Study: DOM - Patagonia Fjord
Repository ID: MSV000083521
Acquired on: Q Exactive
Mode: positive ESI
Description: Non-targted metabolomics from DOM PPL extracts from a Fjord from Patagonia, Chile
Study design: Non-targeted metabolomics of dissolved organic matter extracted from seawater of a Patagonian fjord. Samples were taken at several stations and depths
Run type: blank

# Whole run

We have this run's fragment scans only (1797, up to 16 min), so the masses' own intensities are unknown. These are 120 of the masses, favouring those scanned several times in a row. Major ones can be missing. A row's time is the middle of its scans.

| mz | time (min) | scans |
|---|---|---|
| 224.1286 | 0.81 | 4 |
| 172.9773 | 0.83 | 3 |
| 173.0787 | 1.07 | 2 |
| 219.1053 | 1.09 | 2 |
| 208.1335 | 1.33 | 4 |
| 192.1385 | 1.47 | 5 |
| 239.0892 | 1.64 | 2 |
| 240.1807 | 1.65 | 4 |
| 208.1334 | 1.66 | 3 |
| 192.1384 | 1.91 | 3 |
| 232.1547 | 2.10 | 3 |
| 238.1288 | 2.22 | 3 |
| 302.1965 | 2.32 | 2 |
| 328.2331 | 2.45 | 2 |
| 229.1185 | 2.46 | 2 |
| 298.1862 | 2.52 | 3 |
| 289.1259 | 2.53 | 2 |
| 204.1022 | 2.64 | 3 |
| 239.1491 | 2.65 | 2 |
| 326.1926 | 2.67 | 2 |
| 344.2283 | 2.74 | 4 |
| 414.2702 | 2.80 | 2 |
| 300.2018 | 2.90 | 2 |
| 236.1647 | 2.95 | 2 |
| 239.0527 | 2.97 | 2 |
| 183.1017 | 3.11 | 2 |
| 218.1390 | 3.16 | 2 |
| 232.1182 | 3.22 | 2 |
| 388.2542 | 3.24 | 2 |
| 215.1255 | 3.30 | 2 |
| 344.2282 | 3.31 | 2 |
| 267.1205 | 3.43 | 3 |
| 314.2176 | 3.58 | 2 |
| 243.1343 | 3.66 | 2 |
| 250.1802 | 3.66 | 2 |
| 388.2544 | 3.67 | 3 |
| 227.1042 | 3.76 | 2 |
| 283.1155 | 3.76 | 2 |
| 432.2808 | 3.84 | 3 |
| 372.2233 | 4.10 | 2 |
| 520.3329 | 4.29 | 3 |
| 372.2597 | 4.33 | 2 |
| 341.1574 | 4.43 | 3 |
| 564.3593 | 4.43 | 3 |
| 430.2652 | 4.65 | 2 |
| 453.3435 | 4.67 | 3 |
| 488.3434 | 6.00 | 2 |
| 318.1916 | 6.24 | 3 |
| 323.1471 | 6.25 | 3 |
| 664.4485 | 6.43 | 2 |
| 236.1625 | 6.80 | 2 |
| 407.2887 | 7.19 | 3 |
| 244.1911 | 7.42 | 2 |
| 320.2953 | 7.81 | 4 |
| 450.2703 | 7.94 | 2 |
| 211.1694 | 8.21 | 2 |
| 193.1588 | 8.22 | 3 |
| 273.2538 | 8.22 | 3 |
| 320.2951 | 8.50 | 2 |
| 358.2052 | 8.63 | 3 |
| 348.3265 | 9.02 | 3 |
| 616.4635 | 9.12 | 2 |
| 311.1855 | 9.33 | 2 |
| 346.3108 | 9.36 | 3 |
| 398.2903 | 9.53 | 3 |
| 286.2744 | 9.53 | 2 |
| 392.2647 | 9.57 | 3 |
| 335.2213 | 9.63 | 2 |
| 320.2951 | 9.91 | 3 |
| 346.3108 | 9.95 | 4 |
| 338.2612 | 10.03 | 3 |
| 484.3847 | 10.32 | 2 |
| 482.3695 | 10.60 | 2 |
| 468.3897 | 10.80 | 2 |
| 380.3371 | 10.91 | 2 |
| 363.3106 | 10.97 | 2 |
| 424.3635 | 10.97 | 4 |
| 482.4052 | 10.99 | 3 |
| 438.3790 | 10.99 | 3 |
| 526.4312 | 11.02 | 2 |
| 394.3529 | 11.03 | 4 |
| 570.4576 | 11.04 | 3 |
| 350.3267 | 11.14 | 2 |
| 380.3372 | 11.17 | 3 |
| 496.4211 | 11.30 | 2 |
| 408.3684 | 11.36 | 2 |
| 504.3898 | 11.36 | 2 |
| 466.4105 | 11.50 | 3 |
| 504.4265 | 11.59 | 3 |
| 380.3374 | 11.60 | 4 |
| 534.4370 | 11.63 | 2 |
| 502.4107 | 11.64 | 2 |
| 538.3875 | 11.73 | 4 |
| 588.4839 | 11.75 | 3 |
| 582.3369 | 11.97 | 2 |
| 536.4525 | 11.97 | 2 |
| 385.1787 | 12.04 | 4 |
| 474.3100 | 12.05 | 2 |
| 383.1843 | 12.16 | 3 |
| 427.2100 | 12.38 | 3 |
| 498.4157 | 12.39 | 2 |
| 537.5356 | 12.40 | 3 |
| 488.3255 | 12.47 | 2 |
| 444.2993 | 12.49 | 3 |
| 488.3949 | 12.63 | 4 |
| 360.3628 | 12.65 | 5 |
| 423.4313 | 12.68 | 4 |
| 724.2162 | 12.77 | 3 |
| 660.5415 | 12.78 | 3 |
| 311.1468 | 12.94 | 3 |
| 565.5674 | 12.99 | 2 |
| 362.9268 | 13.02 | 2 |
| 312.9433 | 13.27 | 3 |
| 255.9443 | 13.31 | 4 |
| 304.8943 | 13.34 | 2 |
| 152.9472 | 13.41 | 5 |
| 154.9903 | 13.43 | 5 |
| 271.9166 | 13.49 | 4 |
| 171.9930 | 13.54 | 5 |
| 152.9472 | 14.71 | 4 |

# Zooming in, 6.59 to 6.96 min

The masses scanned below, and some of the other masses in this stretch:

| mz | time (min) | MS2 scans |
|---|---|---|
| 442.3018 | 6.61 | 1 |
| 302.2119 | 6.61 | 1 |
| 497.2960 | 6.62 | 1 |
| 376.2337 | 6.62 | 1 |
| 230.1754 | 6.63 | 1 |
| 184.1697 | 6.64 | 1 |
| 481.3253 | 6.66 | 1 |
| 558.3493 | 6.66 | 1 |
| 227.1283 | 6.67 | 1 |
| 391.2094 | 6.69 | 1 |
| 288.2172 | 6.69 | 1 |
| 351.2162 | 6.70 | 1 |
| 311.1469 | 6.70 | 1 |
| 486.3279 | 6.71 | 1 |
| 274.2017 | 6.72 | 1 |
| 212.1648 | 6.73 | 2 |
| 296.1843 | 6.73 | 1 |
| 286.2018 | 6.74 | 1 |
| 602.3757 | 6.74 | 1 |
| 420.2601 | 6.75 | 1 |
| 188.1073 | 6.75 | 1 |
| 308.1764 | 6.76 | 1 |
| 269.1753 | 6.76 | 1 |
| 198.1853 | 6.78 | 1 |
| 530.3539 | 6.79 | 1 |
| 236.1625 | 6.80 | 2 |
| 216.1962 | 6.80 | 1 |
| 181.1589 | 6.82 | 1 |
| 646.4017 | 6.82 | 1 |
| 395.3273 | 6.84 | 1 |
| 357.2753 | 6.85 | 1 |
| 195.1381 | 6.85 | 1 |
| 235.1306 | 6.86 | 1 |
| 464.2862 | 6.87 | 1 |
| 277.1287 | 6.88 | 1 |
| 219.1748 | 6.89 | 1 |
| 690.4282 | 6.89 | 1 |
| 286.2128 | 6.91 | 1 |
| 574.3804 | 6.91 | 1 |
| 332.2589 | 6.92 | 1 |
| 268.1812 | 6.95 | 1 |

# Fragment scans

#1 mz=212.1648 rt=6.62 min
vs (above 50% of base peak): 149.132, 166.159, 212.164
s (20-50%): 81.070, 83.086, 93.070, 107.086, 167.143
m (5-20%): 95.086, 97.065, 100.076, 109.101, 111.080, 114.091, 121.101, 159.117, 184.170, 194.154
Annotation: Composition C12H22NO2+; not identified further. Confidence 1.00.
Peak formulas, by exact mass: 81.070 = C6H9+ loss of C6H13NO2; 83.086 = C6H11+ loss of C6H11NO2; 93.070 = C7H9+ loss of C5H13NO2; 95.086 = C7H11+ loss of C5H11NO2; 97.065 = C6H9O+ loss of C6H13NO; 100.076 = C5H10NO+ loss of C7H12O; 107.086 = C8H11+ loss of C4H11NO2; 109.101 = C8H13+ loss of C4H9NO2; 111.080 = C7H11O+ loss of C5H11NO; 114.091 = C6H12NO+ loss of C6H10O; 121.101 = C9H13+ loss of C3H9NO2; 149.132 = C11H17+ loss of CH5NO2; 159.117 = C12H15+ loss of 2 H2O + NH3; 166.159 = C11H20N+ loss of CH2O2; 167.143 = C11H19O+ loss of CH3NO; 184.170 = C11H22NO+ loss of CO; 194.154 = C12H20NO+ loss of H2O; 212.164 = C12H22NO2+ precursor

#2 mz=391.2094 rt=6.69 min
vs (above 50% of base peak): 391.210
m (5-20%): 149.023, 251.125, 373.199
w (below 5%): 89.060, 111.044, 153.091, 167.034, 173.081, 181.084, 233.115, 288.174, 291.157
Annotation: Ion C20H32NaO6+, likely [M+Na]+ of C20H32O6; structure open. Confidence 0.99.
Peak formulas, by exact mass: 89.060 = C4H9O2+; 149.023 = C8H5O3+; 167.034 = C8H7O4+; 173.081 = C8H13O4+; 181.084 = C8H14NaO3+; 233.115 = C12H18NaO3+ loss of C8H14O3; 251.125 = C12H20NaO4+ loss of C8H12O2; 373.199 = C20H30NaO5+ loss of H2O; 391.210 = C20H32NaO6+ precursor

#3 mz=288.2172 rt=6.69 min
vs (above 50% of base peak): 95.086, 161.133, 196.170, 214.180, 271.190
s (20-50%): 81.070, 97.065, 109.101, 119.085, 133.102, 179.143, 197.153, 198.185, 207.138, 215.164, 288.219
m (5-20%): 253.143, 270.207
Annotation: Composition C15H30NO4+; not identified further. Confidence 0.99.
Peak formulas, by exact mass: 81.070 = C6H9+; 95.086 = C7H11+ loss of C8H19NO4; 97.065 = C6H9O+ loss of C9H21NO3; 109.101 = C8H13+ loss of C7H17NO4; 119.085 = C9H11+; 133.102 = C10H13+; 161.133 = C12H17+; 179.143 = C12H19O+; 196.170 = C12H22NO+ loss of C3H8O3; 197.153 = C12H21O2+ loss of C3H9NO2; 198.185 = C12H24NO+ loss of C3H6O3; 207.138 = C13H19O2+; 214.180 = C12H24NO2+ loss of C3H6O2; 215.164 = C12H23O3+ loss of C3H7NO; 270.207 = C15H28NO3+ loss of H2O; 271.190 = C15H27O4+ loss of NH3; 288.219 = C15H30NO4+ precursor

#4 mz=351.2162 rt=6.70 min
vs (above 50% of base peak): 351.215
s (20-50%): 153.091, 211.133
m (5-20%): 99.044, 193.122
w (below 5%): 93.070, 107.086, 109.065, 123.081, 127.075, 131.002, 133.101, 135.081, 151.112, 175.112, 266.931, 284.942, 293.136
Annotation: Ion formula probably C18H32NaO5+. Confidence 0.64.
Peak formulas, by exact mass: 93.070 = C7H9+; 99.044 = C5H7O2+; 107.086 = C8H11+; 109.065 = C7H9O+; 123.081 = C8H11O+; 127.075 = C7H11O2+; 133.101 = C10H13+; 135.081 = C9H11O+; 151.112 = C10H15O+; 153.091 = C9H13O2+ loss of C9H19NaO3; 175.112 = C12H15O+; 193.122 = C12H17O2+; 211.133 = C12H19O3+ loss of C6H13NaO2; 293.136 = C14H22NaO5+ loss of C4H10; 351.215 = C18H32NaO5+ precursor

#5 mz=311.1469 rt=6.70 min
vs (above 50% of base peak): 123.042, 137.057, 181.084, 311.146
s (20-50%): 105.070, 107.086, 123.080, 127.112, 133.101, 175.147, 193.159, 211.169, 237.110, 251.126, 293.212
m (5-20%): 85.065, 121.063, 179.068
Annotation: Ion formula probably C14H24NaO6+. Confidence 0.60.
Peak formulas, by exact mass: 85.065 = C5H9O+; 105.070 = C8H9+; 107.086 = C8H11+; 121.063 = C6H10NaO+ loss of C8H14O5; 123.042 = C5H8NaO2+ loss of C9H16O4; 123.080 = C8H11O+ loss of C6H13NaO5; 127.112 = C8H15O+ loss of C6H9NaO5; 133.101 = C10H13+; 137.057 = C6H10NaO2+ loss of C8H14O4; 175.147 = C13H19+; 179.068 = C8H12NaO3+ loss of C6H12O3; 181.084 = C8H14NaO3+ loss of C6H10O3; 193.159 = C13H21O+ loss of CH3NaO5; 237.110 = C11H18NaO4+ loss of C3H6O2; 251.126 = C12H20NaO4+ loss of C2H4O2; 311.146 = C14H24NaO6+ precursor

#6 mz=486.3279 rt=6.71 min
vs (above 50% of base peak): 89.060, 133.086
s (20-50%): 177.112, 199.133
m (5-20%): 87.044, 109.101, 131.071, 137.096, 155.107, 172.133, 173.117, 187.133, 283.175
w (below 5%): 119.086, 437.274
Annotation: Ion formula probably C22H48NO10+. Confidence 0.70.
Peak formulas, by exact mass: 87.044 = C4H7O2+; 89.060 = C4H9O2+; 109.101 = C8H13+; 131.071 = C6H11O3+; 133.086 = C6H13O3+; 137.096 = C9H13O+; 155.107 = C9H15O2+; 172.133 = C9H18NO2+; 173.117 = C9H17O3+; 177.112 = C8H17O4+; 187.133 = C10H19O3+; 199.133 = C11H19O3+; 283.175 = C12H27O7+; 437.274 = C21H41O9+

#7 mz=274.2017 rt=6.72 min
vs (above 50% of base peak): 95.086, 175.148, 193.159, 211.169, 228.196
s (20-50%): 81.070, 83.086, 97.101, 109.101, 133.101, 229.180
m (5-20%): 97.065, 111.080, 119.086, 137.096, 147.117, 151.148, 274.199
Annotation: Composition C14H28NO4+; not identified further. Confidence 1.00.
Peak formulas, by exact mass: 81.070 = C6H9+ loss of C8H19NO4; 83.086 = C6H11+ loss of C8H17NO4; 95.086 = C7H11+ loss of C7H17NO4; 97.065 = C6H9O+ loss of C8H19NO3; 97.101 = C7H13+ loss of C7H15NO4; 109.101 = C8H13+ loss of C6H15NO4; 111.080 = C7H11O+ loss of C7H17NO3; 119.086 = C9H11+; 133.101 = C10H13+; 137.096 = C9H13O+; 147.117 = C11H15+; 151.148 = C11H19+ loss of C3H9NO4; 175.148 = C13H19+; 193.159 = C13H21O+; 211.169 = C13H23O2+ loss of CH5NO2; 228.196 = C13H26NO2+ loss of CH2O2; 229.180 = C13H25O3+ loss of CH3NO; 274.199 = C14H28NO4+ precursor

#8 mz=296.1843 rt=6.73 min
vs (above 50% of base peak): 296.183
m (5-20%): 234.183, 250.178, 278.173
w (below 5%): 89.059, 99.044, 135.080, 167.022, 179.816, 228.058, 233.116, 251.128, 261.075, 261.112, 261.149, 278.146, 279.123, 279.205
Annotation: Composition C14H27NNaO4+; not identified further. This ion alone may not settle the call. Confidence 0.97.
Peak formulas, by exact mass: 99.044 = C5H7O2+ loss of C9H20NNaO2; 135.080 = C9H11O+; 234.183 = C13H25NNaO+ loss of CH2O3; 250.178 = C13H25NNaO2+ loss of CH2O2; 278.173 = C14H25NNaO3+ loss of H2O; 296.183 = C14H27NNaO4+ precursor

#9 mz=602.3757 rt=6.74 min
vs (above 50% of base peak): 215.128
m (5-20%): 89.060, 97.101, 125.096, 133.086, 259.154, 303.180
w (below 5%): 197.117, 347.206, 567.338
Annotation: Ion C27H56NO13+, likely [M+NH4]+ of C27H52O13; structure open. Confidence 0.98.
Chance of each structure for C27H52O13 [M+NH4]+: O=C(O)CCCCCCCC(=O)OCCOCCOCCOCCOCCOCCOCCOCCOCCO (in silico), p=0.15; O=C(CCCCCCCC(=O)OCCOCCOCCOCCOCCO)OCCOCCOCCOCCO (in silico), p=0.07; none of these, p=0.78
Peak formulas, by exact mass: 89.060 = C4H9O2+; 97.101 = C7H13+; 125.096 = C8H13O+; 133.086 = C6H13O3+; 215.128 = C11H19O4+; 259.154 = C13H23O5+; 303.180 = C15H27O6+

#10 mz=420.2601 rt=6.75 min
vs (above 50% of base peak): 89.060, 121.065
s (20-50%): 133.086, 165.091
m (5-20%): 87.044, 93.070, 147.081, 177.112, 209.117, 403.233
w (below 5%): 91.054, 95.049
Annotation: Likely OCCOCCOCCOCCOCCOCCOCCOc1ccccc1 (C20H34O8, [M+NH4]+). Confidence 0.78. Likely class: Phenol ethers.
Chance of each structure for C20H34O8 [M+NH4]+: OCCOCCOCCOCCOCCOCCOCCOc1ccccc1, p=0.78; none of these, p=0.22
Peak formulas, by exact mass: 87.044 = C4H7O2+; 89.060 = C4H9O2+ from *CCOCCO; 91.054 = C7H7+; 93.070 = C7H9+; 121.065 = C8H9O+ from *CCOc1ccccc1; 133.086 = C6H13O3+ from *CCOCCOCCO; 147.081 = C10H11O+; 165.091 = C10H13O2+ from *CCOCCOc1ccccc1; 177.112 = C8H17O4+ from *CCOCCOCCOCCO; 209.117 = C12H17O3+ from *CCOCCOCCOc1ccccc1; 403.233 = C20H35O8+ loss of NH3

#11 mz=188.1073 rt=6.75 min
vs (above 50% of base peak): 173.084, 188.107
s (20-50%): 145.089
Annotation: Composition C12H14NO+; not identified further. Confidence 0.99.
Peak formulas, by exact mass: 145.089 = C10H11N+•; 173.084 = C11H11NO+•; 188.107 = C12H14NO+ precursor

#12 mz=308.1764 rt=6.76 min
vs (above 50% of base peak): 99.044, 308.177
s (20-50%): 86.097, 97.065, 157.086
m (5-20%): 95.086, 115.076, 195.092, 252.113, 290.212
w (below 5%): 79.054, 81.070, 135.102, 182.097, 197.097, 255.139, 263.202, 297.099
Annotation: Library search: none. Formula: undetermined. By mass alone: 99.044 C5H7O2+, 97.065 C6H9O+, 95.086 C7H11+, 86.097 C5H12N+. Often a marker: 86.097 (leucine or isoleucine immonium); isomers are possible.

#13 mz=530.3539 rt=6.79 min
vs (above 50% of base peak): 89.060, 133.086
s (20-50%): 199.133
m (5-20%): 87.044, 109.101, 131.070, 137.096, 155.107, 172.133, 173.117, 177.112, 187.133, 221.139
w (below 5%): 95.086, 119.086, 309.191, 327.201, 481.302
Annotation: Ion C24H52NO11+, likely [M+NH4]+ of C24H48O11; structure open. Confidence 0.95. Likely class: Organooxygen compounds.
Peak formulas, by exact mass: 87.044 = C4H7O2+; 89.060 = C4H9O2+; 95.086 = C7H11+; 109.101 = C8H13+; 131.070 = C6H11O3+; 133.086 = C6H13O3+; 137.096 = C9H13O+; 155.107 = C9H15O2+; 172.133 = C9H18NO2+; 173.117 = C9H17O3+; 177.112 = C8H17O4+; 187.133 = C10H19O3+; 199.133 = C11H19O3+; 221.139 = C10H21O5+; 309.191 = C14H29O7+; 327.201 = C14H31O8+; 481.302 = C23H45O10+

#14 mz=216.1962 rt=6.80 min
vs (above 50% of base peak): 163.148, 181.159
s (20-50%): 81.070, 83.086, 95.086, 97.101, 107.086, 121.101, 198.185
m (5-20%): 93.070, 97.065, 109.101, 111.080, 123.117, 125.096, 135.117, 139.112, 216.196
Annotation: Composition C12H26NO2+; not identified further. Confidence 1.00.
Peak formulas, by exact mass: 81.070 = C6H9+; 83.086 = C6H11+ loss of C6H15NO2; 93.070 = C7H9+; 95.086 = C7H11+; 97.065 = C6H9O+; 97.101 = C7H13+ loss of C5H13NO2; 107.086 = C8H11+; 109.101 = C8H13+; 111.080 = C7H11O+; 121.101 = C9H13+; 123.117 = C9H15+; 135.117 = C10H15+; 139.112 = C9H15O+; 163.148 = C12H19+ loss of 2 H2O + NH3; 181.159 = C12H21O+ loss of H2O + NH3; 198.185 = C12H24NO+ loss of H2O; 216.196 = C12H26NO2+ precursor

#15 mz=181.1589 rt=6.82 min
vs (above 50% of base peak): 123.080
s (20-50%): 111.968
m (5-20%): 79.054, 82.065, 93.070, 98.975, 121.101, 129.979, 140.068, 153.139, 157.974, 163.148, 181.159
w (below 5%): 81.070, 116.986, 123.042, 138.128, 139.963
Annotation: Composition C12H21O+; not identified further. Confidence 1.00.
Peak formulas, by exact mass: 79.054 = C6H7+ loss of C6H14O; 93.070 = C7H9+ loss of C5H12O; 121.101 = C9H13+ loss of C3H8O; 123.080 = C8H11O+ loss of C4H10; 163.148 = C12H19+ loss of H2O; 181.159 = C12H21O+ precursor

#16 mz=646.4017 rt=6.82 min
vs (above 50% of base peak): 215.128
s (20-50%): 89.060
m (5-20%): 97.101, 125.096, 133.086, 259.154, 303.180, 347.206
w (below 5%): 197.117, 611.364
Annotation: Ion C29H60NO14+, likely [M+NH4]+ of C29H56O14; structure open. Confidence 0.99.
Chance of each structure for C29H56O14 [M+NH4]+: O=C(O)CCCCCCCC(=O)OCCOCCOCCOCCOCCOCCOCCOCCOCCOCCO (in silico), p=0.16; none of these, p=0.84
Peak formulas, by exact mass: 89.060 = C4H9O2+; 97.101 = C7H13+; 125.096 = C8H13O+; 133.086 = C6H13O3+; 215.128 = C11H19O4+; 259.154 = C13H23O5+; 303.180 = C15H27O6+; 347.206 = C17H31O7+

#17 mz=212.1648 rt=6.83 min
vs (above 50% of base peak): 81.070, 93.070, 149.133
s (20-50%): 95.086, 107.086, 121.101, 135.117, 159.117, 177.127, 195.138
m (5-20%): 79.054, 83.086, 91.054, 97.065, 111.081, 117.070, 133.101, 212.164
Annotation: Composition C12H22NO2+; not identified further. Confidence 1.00.
Peak formulas, by exact mass: 79.054 = C6H7+ loss of C6H15NO2; 81.070 = C6H9+ loss of C6H13NO2; 83.086 = C6H11+ loss of C6H11NO2; 91.054 = C7H7+; 93.070 = C7H9+ loss of C5H13NO2; 95.086 = C7H11+ loss of C5H11NO2; 97.065 = C6H9O+ loss of C6H13NO; 107.086 = C8H11+ loss of C4H11NO2; 111.081 = C7H11O+ loss of C5H11NO; 117.070 = C9H9+; 121.101 = C9H13+ loss of C3H9NO2; 133.101 = C10H13+; 135.117 = C10H15+ loss of C2H7NO2; 149.133 = C11H17+ loss of CH5NO2; 159.117 = C12H15+ loss of 2 H2O + NH3; 177.127 = C12H17O+ loss of H2O + NH3; 195.138 = C12H19O2+ loss of NH3; 212.164 = C12H22NO2+ precursor

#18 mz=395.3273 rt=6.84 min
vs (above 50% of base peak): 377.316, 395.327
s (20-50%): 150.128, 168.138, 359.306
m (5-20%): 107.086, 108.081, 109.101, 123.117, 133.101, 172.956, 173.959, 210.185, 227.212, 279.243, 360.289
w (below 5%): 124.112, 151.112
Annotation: Ion C23H43N2O3+, likely [M+H]+ of C23H42N2O3; structure open. Confidence 0.84.
Peak formulas, by exact mass: 107.086 = C8H11+; 108.081 = C7H10N+; 109.101 = C8H13+; 123.117 = C9H15+; 124.112 = C8H14N+; 133.101 = C10H13+; 150.128 = C10H16N+; 151.112 = C10H15O+; 168.138 = C10H18NO+; 210.185 = C13H24NO+ loss of C10H19NO2; 227.212 = C13H27N2O+ loss of C10H16O2; 279.243 = C17H31N2O+ loss of C6H12O2; 359.306 = C23H39N2O+ loss of 2 H2O; 360.289 = C23H38NO2+ loss of H2O + NH3; 377.316 = C23H41N2O2+ loss of H2O; 395.327 = C23H43N2O3+ precursor

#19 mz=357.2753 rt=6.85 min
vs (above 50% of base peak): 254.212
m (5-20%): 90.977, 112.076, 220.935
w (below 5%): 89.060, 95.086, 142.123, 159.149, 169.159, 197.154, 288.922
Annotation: Ion formula probably C19H37N2O4+. Confidence 0.65.
Chance of each structure for C19H36N2O4 [M+H]+: CCCCCCCC(=O)CCCC(=O)NCCC[N+](C)(C)CC(=O)[O-] (in silico), p=0.11; none of these, p=0.89
Peak formulas, by exact mass: 112.076 = C6H10NO+; 142.123 = C8H16NO+; 169.159 = C11H21O+ loss of C8H16N2O3; 197.154 = C12H21O2+ loss of C7H16N2O2; 254.212 = C15H28NO2+ loss of C4H9NO2

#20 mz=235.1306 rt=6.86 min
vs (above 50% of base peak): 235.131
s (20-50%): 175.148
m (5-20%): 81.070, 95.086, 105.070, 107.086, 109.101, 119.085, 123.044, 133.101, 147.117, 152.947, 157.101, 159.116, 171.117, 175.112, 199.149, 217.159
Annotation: Ion formula probably C12H20NaO3+. Confidence 0.78.
Peak formulas, by exact mass: 81.070 = C6H9+ loss of C6H11NaO3; 95.086 = C7H11+ loss of C5H9NaO3; 105.070 = C8H9+; 107.086 = C8H11+ loss of C4H9NaO3; 109.101 = C8H13+ loss of C4H7NaO3; 119.085 = C9H11+; 123.044 = C7H7O2+; 133.101 = C10H13+; 147.117 = C11H15+; 157.101 = C12H13+; 159.116 = C12H15+; 175.112 = C12H15O+; 235.131 = C12H20NaO3+ precursor

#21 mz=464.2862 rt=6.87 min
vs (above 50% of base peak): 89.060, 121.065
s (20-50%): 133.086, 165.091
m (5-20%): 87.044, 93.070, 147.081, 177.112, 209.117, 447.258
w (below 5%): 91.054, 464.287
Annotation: Tentatively OCCOCCOCCOCCOCCOCCOCCOCCOc1ccccc1 (C22H38O9, [M+NH4]+). Confidence 0.68. Likely class: Phenol ethers.
Chance of each structure for C22H38O9 [M+NH4]+: OCCOCCOCCOCCOCCOCCOCCOCCOc1ccccc1, p=0.68; none of these, p=0.32
Peak formulas, by exact mass: 87.044 = C4H7O2+; 89.060 = C4H9O2+; 91.054 = C7H7+; 93.070 = C7H9+; 121.065 = C8H9O+; 133.086 = C6H13O3+; 147.081 = C10H11O+; 165.091 = C10H13O2+; 177.112 = C8H17O4+; 209.117 = C12H17O3+; 447.258 = C22H39O9+ loss of NH3; 464.287 = C22H42NO9+ precursor

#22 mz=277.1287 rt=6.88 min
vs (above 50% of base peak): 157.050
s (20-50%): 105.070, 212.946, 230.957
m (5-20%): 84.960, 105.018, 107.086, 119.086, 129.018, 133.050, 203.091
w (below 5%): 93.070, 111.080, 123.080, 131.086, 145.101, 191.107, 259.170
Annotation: Likely Triethyl citrate, CCOC(=O)CC(O)(CC(=O)OCC)C(=O)OCC (C12H20O7, [M+H]+). Confidence 0.77.
Chance of each structure for C12H20O7 [M+H]+: Triethyl citrate, CCOC(=O)CC(O)(CC(=O)OCC)C(=O)OCC, p=0.77; none of these, p=0.23
Peak formulas, by exact mass: 105.018 = C3H5O4+ loss of C9H16O3; 105.070 = C8H9+; 107.086 = C8H11+ loss of C4H10O7; 119.086 = C9H11+; 123.080 = C8H11O+ loss of C4H10O6; 129.018 = C5H5O4+ loss of C7H16O3; 131.086 = C10H11+; 133.050 = C5H9O4+ loss of C7H12O3; 157.050 = C7H9O4+ loss of C5H12O3; 203.091 = C9H15O5+ loss of C3H6O2

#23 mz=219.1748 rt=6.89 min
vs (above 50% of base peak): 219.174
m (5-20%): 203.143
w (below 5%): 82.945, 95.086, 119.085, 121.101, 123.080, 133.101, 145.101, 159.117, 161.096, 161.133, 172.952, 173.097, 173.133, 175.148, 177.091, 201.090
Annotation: Composition C15H23O+; not identified further. Confidence 1.00.
Chance of each structure for C15H22O [M+H]+: 3,5-Di-tert-butylbenzaldehyde, CC(C)(C)c1cc(C=O)cc(C(C)(C)C)c1, p=0.10; none of these, p=0.90
Peak formulas, by exact mass: 95.086 = C7H11+ loss of C8H12O; 119.085 = C9H11+ loss of C6H12O; 121.101 = C9H13+ loss of C6H10O; 123.080 = C8H11O+ loss of C7H12; 133.101 = C10H13+ loss of C5H10O; 145.101 = C11H13+ loss of C4H10O; 159.117 = C12H15+ loss of C3H8O; 161.096 = C11H13O+ loss of C4H10; 161.133 = C12H17+ loss of C3H6O; 203.143 = C14H19O+ loss of CH4; 219.174 = C15H23O+ precursor

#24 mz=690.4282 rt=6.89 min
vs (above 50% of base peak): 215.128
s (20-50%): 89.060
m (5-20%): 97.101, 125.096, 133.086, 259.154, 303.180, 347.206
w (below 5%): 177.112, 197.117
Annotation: Ion C31H64NO15+, likely [M+NH4]+ of C31H60O15; structure open. Confidence 0.98.
Chance of each structure for C31H60O15 [M+NH4]+: O=C(O)CCCCCCCC(=O)OCCOCCOCCOCCOCCOCCOCCOCCOCCOCCOCCO (in silico), p=0.20; none of these, p=0.80
Peak formulas, by exact mass: 89.060 = C4H9O2+; 97.101 = C7H13+; 125.096 = C8H13O+; 133.086 = C6H13O3+; 215.128 = C11H19O4+; 259.154 = C13H23O5+; 303.180 = C15H27O6+; 347.206 = C17H31O7+

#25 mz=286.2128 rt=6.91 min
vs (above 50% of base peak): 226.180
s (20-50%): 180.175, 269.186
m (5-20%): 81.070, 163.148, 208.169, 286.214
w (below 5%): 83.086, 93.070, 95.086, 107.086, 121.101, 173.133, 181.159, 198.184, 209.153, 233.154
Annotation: Ion C14H28N3O3+, likely [M+H]+ of C14H27N3O3; structure open. Confidence 0.90.
Peak formulas, by exact mass: 81.070 = C6H9+; 93.070 = C7H9+ loss of C7H19N3O3; 95.086 = C7H11+ loss of C7H17N3O3; 107.086 = C8H11+ loss of C6H17N3O3; 163.148 = C12H19+ loss of C2H9N3O3; 180.175 = C12H22N+ loss of C2H6N2O3; 198.184 = C12H24NO+ loss of C2H4N2O2; 208.169 = C13H22NO+ loss of CH6N2O2; 226.180 = C13H24NO2+ loss of CH4N2O; 269.186 = C14H25N2O3+ loss of NH3; 286.214 = C14H28N3O3+ precursor

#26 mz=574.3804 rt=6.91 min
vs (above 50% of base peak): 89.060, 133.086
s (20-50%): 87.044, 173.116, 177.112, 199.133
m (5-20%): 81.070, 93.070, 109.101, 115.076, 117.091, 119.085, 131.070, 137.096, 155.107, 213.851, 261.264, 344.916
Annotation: Ion C26H56NO12+, likely [M+NH4]+ of C26H52O12; structure open. Confidence 0.97.
Peak formulas, by exact mass: 81.070 = C6H9+; 87.044 = C4H7O2+; 89.060 = C4H9O2+; 93.070 = C7H9+; 109.101 = C8H13+; 115.076 = C6H11O2+; 117.091 = C6H13O2+; 119.085 = C9H11+; 131.070 = C6H11O3+; 133.086 = C6H13O3+; 137.096 = C9H13O+; 155.107 = C9H15O2+; 177.112 = C8H17O4+; 199.133 = C11H19O3+

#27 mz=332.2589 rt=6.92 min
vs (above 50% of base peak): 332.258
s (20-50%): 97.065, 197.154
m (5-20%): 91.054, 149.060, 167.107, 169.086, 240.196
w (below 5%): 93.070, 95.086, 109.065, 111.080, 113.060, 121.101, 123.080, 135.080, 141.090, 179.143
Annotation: Composition C21H34NO2+; not identified further. Confidence 0.96.
Peak formulas, by exact mass: 91.054 = C7H7+; 93.070 = C7H9+; 95.086 = C7H11+; 97.065 = C6H9O+; 109.065 = C7H9O+; 111.080 = C7H11O+; 113.060 = C6H9O2+; 121.101 = C9H13+; 123.080 = C8H11O+; 135.080 = C9H11O+ loss of C12H23NO; 141.090 = C8H13O2+ loss of C13H21N; 149.060 = C9H9O2+ loss of C12H25N; 167.107 = C10H15O2+ loss of C11H19N; 179.143 = C12H19O+ loss of C9H15NO; 197.154 = C12H21O2+ loss of C9H13N; 240.196 = C14H26NO2+ loss of C7H8; 332.258 = C21H34NO2+ precursor

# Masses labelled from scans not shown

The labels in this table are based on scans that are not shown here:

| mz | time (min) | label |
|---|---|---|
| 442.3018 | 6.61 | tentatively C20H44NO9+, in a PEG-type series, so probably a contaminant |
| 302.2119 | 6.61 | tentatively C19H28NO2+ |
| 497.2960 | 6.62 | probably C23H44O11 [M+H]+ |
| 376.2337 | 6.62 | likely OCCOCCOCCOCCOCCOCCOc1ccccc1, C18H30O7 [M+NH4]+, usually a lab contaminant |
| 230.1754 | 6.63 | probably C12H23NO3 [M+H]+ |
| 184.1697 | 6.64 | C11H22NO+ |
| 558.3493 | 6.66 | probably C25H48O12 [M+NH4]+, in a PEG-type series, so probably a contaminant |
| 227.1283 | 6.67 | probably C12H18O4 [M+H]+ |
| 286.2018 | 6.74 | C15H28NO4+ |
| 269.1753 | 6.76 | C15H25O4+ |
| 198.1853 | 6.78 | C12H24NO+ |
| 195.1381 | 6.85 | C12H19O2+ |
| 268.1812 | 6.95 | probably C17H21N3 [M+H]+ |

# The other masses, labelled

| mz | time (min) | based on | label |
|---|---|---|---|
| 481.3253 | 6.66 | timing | probably [2M+Na]+ of the molecule that gives 230.1754 (C12H23NO3) |
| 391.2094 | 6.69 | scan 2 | probably C20H32O6 [M+Na]+ |
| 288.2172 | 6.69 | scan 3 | C15H30NO4+ |
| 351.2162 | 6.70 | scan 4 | tentatively C18H32NaO5+ |
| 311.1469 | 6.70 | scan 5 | tentatively C14H24NaO6+ |
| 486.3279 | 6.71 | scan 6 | tentatively C22H48NO10+, in a PEG-type series, so probably a contaminant |
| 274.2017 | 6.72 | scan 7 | C14H28NO4+ |
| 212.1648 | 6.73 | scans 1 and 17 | C12H22NO2+ |
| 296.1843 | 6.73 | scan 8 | probably C14H27NNaO4+ |
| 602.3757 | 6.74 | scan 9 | probably C27H52O13 [M+NH4]+, in a PEG-type series, so probably a contaminant |
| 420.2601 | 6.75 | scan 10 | likely OCCOCCOCCOCCOCCOCCOCCOc1ccccc1, C20H34O8 [M+NH4]+, usually a lab contaminant |
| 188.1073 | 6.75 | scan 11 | C12H14NO+ |
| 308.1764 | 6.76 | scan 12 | unlabelled |
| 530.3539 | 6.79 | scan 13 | probably C24H48O11 [M+NH4]+, in a PEG-type series, so probably a contaminant |
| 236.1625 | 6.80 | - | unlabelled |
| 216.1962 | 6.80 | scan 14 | C12H26NO2+ |
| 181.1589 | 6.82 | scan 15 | C12H21O+ |
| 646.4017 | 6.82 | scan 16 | probably C29H56O14 [M+NH4]+, in a PEG-type series, so probably a contaminant |
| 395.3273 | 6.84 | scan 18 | probably C23H42N2O3 [M+H]+ |
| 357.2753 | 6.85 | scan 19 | tentatively C19H37N2O4+ |
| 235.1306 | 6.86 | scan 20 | tentatively C12H20NaO3+ |
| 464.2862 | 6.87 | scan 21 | tentatively OCCOCCOCCOCCOCCOCCOCCOCCOc1ccccc1, C22H38O9 [M+NH4]+, usually a lab contaminant |
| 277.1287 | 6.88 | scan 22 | likely Triethyl citrate, C12H20O7 [M+H]+, usually a lab contaminant |
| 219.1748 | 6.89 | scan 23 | C15H23O+ |
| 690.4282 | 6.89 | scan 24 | probably C31H60O15 [M+NH4]+, in a PEG-type series, so probably a contaminant |
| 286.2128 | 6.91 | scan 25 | probably C14H27N3O3 [M+H]+ |
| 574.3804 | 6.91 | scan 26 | probably C26H52O12 [M+NH4]+, in a PEG-type series, so probably a contaminant |
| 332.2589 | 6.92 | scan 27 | C21H34NO2+ |

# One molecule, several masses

- At 6.63 min, 2 masses probably come from one molecule, C12H23NO3: 230.1754 [M+H]+ and 481.3253 [2M+Na]+.